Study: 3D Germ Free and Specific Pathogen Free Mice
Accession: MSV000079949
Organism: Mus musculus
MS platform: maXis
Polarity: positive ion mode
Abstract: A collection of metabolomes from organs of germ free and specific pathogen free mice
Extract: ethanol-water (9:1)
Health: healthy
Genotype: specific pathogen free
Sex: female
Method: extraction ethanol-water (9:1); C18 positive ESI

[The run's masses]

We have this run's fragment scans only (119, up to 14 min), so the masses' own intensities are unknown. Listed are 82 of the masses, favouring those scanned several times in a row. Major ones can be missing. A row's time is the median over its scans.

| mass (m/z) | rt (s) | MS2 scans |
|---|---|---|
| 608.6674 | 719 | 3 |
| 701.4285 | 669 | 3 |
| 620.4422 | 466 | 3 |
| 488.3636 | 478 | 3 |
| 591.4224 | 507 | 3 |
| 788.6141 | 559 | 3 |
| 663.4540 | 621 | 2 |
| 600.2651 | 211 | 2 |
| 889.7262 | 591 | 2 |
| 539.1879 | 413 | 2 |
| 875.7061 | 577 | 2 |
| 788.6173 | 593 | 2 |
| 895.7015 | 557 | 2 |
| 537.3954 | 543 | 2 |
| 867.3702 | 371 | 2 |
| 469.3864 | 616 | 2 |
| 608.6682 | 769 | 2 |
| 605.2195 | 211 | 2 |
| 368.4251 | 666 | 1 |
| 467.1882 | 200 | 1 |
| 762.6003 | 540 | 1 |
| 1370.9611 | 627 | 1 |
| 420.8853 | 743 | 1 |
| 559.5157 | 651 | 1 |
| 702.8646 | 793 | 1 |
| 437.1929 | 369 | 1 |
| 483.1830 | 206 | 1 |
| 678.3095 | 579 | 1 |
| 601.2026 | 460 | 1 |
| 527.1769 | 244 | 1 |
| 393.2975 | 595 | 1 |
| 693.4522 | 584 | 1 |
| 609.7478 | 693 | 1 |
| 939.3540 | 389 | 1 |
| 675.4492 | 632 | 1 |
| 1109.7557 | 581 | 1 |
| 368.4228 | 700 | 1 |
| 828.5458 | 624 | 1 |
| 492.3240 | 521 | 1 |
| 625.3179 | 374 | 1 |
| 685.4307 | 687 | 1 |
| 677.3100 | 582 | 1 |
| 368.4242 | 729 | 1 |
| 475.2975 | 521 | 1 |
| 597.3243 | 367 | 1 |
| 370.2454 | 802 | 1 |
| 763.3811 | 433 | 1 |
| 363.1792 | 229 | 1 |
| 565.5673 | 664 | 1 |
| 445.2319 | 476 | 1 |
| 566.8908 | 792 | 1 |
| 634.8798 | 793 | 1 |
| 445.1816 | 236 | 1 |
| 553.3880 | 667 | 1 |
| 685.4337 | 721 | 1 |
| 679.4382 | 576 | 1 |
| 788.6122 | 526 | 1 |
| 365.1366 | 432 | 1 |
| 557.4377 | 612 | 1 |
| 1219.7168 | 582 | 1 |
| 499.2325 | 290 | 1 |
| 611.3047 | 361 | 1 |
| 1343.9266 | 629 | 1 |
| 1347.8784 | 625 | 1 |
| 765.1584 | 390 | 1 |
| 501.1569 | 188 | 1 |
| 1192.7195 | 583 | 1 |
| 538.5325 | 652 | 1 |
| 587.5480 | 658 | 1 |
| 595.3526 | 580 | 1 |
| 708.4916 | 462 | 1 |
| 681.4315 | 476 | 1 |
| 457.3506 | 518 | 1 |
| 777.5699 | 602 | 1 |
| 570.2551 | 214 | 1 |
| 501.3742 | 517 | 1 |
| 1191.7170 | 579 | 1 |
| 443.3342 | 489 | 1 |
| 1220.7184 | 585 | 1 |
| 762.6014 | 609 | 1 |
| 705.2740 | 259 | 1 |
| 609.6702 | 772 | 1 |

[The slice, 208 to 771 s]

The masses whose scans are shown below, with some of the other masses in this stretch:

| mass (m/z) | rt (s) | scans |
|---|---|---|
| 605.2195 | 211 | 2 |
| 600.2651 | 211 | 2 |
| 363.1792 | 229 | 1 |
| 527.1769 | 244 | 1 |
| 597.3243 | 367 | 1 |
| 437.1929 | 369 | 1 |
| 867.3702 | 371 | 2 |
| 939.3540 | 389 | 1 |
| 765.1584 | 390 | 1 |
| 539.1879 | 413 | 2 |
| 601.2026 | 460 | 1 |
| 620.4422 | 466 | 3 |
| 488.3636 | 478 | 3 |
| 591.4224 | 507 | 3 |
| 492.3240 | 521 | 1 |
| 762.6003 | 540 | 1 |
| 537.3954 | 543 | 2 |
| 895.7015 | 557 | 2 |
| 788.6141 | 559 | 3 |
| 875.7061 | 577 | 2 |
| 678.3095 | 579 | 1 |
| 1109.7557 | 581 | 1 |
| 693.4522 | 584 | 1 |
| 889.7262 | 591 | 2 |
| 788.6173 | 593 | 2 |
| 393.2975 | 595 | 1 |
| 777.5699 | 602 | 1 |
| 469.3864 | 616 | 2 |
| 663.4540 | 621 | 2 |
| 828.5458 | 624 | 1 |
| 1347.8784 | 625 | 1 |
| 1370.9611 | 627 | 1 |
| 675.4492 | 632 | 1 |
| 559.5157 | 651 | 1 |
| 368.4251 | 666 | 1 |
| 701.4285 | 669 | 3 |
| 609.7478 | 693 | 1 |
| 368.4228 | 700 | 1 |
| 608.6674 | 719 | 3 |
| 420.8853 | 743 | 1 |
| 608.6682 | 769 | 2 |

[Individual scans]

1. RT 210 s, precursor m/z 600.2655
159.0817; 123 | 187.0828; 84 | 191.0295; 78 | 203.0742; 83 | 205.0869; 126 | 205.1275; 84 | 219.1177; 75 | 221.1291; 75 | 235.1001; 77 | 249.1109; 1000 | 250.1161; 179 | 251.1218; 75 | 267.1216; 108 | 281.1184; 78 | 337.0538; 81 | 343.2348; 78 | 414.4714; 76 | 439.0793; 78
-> Tentatively Lyoniresinol 9'-glucoside, COc1cc(C2c3c(cc(OC)c(O)c3OC)CC(CO)C2COC2OC(CO)C(O)C(O)C2O)cc(OC)c1O or a related isomer (C28H38O13, [M+NH4]+). Confidence 0.57. Class: Lignan glycosides.
Assigned peaks:
337.0538: C15H13O9+
281.1184: C18H17O3+
267.1216: C14H19O5+
249.1109: C14H17O4+
219.1177: C17H15+
205.0869: C12H13O3+

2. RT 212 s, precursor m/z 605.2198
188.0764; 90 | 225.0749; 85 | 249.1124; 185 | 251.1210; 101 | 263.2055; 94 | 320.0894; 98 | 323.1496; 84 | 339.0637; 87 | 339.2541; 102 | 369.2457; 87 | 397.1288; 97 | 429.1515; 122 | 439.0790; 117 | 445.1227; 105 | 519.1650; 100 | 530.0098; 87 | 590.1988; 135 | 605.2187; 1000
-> Comes out with scan 1, and the two masses fit one molecule, C28H38O13, as [M+NH4]+ there and [M+Na]+ here. The ion is then C28H38NaO13+.

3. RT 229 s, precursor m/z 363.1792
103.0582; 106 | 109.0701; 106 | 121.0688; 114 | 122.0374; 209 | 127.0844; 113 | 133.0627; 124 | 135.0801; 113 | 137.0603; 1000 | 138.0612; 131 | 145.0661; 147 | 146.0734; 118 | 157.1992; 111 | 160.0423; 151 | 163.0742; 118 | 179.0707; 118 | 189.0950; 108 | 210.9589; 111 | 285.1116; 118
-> Tentatively Secoisolariciresinol, COc1cc(CC(CO)C(CO)Cc2ccc(O)c(OC)c2)ccc1O or a related isomer (C20H26O6, [M+H]+).

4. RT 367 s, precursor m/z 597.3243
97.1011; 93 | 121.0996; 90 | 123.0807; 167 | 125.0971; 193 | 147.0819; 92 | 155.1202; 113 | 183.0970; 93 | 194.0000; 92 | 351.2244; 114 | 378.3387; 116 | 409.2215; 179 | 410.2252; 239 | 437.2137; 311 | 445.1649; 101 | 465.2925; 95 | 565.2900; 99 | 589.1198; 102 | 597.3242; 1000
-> Ion formula probably C29H50NaO11+. This spectrum alone may not be enough to confirm it.

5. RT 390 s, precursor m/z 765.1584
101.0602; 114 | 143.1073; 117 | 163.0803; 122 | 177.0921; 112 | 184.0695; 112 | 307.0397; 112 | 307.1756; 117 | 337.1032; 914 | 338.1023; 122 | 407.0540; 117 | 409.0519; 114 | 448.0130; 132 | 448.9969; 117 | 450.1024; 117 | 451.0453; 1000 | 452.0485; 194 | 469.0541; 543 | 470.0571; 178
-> By mass alone: 143.1073 C8H15O2+, 101.0602 C5H9O2+. No confident formula. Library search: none.

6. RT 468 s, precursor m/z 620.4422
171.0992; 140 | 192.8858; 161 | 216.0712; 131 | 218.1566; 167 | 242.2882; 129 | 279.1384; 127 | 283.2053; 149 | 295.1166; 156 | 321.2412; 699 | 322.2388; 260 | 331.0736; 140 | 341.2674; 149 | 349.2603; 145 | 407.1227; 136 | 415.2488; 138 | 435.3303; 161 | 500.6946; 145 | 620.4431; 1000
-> No confident formula. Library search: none.

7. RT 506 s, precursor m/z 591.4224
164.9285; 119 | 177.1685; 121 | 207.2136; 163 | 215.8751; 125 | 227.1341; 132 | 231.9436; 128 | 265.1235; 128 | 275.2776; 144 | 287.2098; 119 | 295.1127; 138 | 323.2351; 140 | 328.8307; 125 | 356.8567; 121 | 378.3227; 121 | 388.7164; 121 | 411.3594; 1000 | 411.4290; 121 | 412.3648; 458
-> The ion is C35H59O7+. A better scan would help confirm this. Some main peaks are unassigned, so the spectrum may be mixed.

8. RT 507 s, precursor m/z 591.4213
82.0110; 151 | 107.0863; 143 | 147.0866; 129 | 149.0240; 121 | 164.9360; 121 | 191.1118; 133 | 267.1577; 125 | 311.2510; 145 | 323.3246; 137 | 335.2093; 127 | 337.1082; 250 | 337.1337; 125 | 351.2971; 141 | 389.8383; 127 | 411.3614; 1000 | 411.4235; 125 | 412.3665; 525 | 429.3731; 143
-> Ion formula probably C35H59O7+. A better scan would help confirm this.

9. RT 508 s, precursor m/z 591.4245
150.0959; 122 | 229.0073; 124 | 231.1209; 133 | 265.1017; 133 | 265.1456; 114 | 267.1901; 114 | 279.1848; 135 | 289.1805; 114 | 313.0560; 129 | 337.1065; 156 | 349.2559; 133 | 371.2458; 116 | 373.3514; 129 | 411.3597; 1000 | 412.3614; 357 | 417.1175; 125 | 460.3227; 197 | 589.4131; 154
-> The ion is C35H59O7+. A better scan would help confirm this.

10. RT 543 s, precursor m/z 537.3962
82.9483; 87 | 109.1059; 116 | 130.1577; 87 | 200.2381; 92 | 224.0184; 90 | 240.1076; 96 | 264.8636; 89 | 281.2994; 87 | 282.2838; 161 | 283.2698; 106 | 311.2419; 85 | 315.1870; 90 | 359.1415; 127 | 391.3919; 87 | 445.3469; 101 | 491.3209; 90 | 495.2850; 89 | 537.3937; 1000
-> Ion formula probably C35H53O4+. A better scan would help confirm this.

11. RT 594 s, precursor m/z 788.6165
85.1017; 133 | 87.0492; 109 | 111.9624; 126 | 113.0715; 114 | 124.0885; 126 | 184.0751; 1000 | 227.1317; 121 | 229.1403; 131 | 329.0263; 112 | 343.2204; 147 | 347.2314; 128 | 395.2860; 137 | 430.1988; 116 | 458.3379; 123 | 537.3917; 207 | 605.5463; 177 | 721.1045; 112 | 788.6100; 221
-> Likely the lipid PC 36:1 (C44H86NO8P, [M+H]+). Confidence 0.75.
Assigned peaks:
788.6100: C44H87NO8P+ (precursor)
537.3917: C28H58O7P+
458.3379: C25H49NO4P+
227.1317: C15H17NO+•
184.0751: C12H10NO+
85.1017: C6H13+

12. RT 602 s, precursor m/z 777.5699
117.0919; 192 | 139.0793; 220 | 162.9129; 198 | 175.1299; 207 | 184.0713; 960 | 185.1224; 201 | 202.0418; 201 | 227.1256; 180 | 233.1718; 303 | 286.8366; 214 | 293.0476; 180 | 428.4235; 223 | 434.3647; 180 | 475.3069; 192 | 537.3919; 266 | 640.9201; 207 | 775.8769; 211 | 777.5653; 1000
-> By mass alone: 117.0919 C6H13O2+. No confident formula. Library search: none.

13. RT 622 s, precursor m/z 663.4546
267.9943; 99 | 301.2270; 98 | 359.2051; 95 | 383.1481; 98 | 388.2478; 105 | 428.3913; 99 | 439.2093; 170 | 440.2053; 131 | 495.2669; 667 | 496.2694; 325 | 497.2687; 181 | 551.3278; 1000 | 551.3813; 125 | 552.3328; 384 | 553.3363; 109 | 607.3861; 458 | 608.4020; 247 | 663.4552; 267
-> Tentatively Tris(2,4-di-tert-butylphenyl)phosphate, CC(C)(C)c1ccc(OP(=O)(Oc2ccc(C(C)(C)C)cc2C(C)(C)C)Oc2ccc(C(C)(C)C)cc2C(C)(C)C)c(C(C)(C)C)c1 or a related isomer (C42H63O4P, [M+H]+). Confidence 0.65. Class: Organic phosphoric acids and derivatives.
Candidates for C42H63O4P [M+H]+, with the chance of each:
Tris(2,4-di-tert-butylphenyl)phosphate, CC(C)(C)c1ccc(OP(=O)(Oc2ccc(C(C)(C)C)cc2C(C)(C)C)Oc2ccc(C(C)(C)C)cc2C(C)(C)C)c(C(C)(C)C)c1, p=0.47
tris(2,6-ditert-butylphenyl) phosphate, CC(C)(C)c1cccc(C(C)(C)C)c1OP(=O)(Oc1c(C(C)(C)C)cccc1C(C)(C)C)Oc1c(C(C)(C)C)cccc1C(C)(C)C, p=0.05
not listed, p=0.48
Assigned peaks:
663.4552: C42H64O4P+ (precursor)
608.4020: C38H57O4P+•
551.3278: C34H48O4P+
495.2669: C30H40O4P+

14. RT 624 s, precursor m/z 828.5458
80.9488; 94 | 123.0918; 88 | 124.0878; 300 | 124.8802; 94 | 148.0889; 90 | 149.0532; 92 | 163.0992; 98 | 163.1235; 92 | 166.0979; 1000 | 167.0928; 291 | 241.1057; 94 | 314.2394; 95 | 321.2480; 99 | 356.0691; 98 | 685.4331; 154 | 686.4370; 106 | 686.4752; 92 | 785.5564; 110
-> Ion formula probably C46H80NNaO8P+. This ion alone may not settle the call. Confidence 0.63.
Assigned peaks:
166.0979: C10H14O2+•

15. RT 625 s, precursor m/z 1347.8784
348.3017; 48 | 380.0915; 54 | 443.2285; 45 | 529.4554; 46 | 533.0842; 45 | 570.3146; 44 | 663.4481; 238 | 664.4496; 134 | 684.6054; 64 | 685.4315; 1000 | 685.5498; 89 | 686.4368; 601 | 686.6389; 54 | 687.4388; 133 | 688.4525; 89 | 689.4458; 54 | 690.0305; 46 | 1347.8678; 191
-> Elutes with scan 13, and the two masses fit one molecule, C42H63O4P, as [M+H]+ there and [2M+Na]+ here. So this ion is probably C84H126NaO8P2+.

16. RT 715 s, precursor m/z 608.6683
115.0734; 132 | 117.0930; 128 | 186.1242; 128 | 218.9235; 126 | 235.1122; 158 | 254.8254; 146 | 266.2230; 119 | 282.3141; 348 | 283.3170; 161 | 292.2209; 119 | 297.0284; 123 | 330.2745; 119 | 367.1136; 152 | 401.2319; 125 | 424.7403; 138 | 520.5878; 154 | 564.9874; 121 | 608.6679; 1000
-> Ion formula probably C41H86NO+. Some main peaks are unassigned, so the spectrum may be mixed.

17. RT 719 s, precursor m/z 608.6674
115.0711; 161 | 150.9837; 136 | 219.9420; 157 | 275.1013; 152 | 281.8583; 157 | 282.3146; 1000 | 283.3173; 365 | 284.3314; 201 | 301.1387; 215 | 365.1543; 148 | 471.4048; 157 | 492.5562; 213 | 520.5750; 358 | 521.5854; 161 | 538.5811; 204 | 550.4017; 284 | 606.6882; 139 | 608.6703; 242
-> Ion formula probably C41H86NO+. A better scan would help confirm this. Some main peaks are unassigned, so the spectrum may be mixed.

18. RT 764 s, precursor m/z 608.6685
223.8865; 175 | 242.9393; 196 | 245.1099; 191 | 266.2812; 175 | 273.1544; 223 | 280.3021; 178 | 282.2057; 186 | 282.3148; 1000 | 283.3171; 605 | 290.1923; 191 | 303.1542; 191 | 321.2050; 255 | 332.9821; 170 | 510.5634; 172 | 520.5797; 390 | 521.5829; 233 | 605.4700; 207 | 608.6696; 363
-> Ion formula probably C41H86NO+. Some main peaks are unassigned, so the spectrum may be mixed.

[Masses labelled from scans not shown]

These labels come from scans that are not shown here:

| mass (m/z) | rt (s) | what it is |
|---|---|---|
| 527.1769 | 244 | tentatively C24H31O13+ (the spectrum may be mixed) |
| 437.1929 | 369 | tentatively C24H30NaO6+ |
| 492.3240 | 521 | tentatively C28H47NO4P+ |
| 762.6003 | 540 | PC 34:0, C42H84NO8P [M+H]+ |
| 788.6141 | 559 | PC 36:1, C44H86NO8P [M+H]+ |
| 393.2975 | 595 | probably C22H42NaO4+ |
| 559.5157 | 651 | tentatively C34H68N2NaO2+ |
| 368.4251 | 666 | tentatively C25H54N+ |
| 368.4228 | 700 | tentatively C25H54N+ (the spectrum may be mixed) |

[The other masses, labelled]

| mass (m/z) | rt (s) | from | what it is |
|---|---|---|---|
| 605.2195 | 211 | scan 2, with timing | probably [M+Na]+ of the molecule that gives 600.2651 (tentatively Lyoniresinol 9'-glucoside or an isomer) |
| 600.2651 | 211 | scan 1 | tentatively Lyoniresinol 9'-glucoside or an isomer, C28H38O13 [M+NH4]+ |
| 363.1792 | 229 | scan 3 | tentatively Secoisolariciresinol or an isomer, C20H26O6 [M+H]+ |
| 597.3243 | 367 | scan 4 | tentatively C29H50NaO11+ |
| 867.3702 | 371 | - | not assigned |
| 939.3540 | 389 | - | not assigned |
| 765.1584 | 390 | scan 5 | not assigned |
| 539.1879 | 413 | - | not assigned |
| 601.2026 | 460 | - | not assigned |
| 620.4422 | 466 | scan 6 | not assigned |
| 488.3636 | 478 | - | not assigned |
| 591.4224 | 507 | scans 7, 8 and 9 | probably C35H59O7+ (the spectrum may be mixed) |
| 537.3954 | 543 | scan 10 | tentatively C35H53O4+ |
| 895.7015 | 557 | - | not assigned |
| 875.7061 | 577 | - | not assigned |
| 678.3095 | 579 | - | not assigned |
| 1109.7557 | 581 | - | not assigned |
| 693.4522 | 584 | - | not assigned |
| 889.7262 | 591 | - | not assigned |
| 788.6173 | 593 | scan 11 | likely PC 36:1, C44H86NO8P [M+H]+ |
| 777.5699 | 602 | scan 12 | not assigned |
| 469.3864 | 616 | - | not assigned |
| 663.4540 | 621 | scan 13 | tentatively Tris(2,4-di-tert-butylphenyl)phosphate or an isomer, C42H63O4P [M+H]+, usually a lab contaminant |
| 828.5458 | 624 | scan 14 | tentatively C46H80NNaO8P+ |
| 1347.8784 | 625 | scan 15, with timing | probably [2M+Na]+ of the molecule that gives 663.4540 (tentatively Tris(2,4-di-tert-butylphenyl)phosphate or an isomer), usually a lab contaminant |
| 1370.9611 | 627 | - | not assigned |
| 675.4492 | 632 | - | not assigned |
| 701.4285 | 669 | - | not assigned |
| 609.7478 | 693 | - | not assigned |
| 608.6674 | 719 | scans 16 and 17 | tentatively C41H86NO+ (the spectrum may be mixed) |
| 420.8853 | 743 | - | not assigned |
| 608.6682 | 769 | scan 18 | tentatively C41H86NO+ (the spectrum may be mixed) |

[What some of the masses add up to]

- At 211 s, 2 masses probably come from one molecule, tentatively Lyoniresinol 9'-glucoside or an isomer (C28H38O13): 600.2651 [M+NH4]+ and 605.2195 [M+Na]+.
- At 621 s, 2 masses probably come from one molecule, tentatively Tris(2,4-di-tert-butylphenyl)phosphate or an isomer (C42H63O4P), usually a lab contaminant: 663.4540 [M+H]+ and 1347.8784 [2M+Na]+.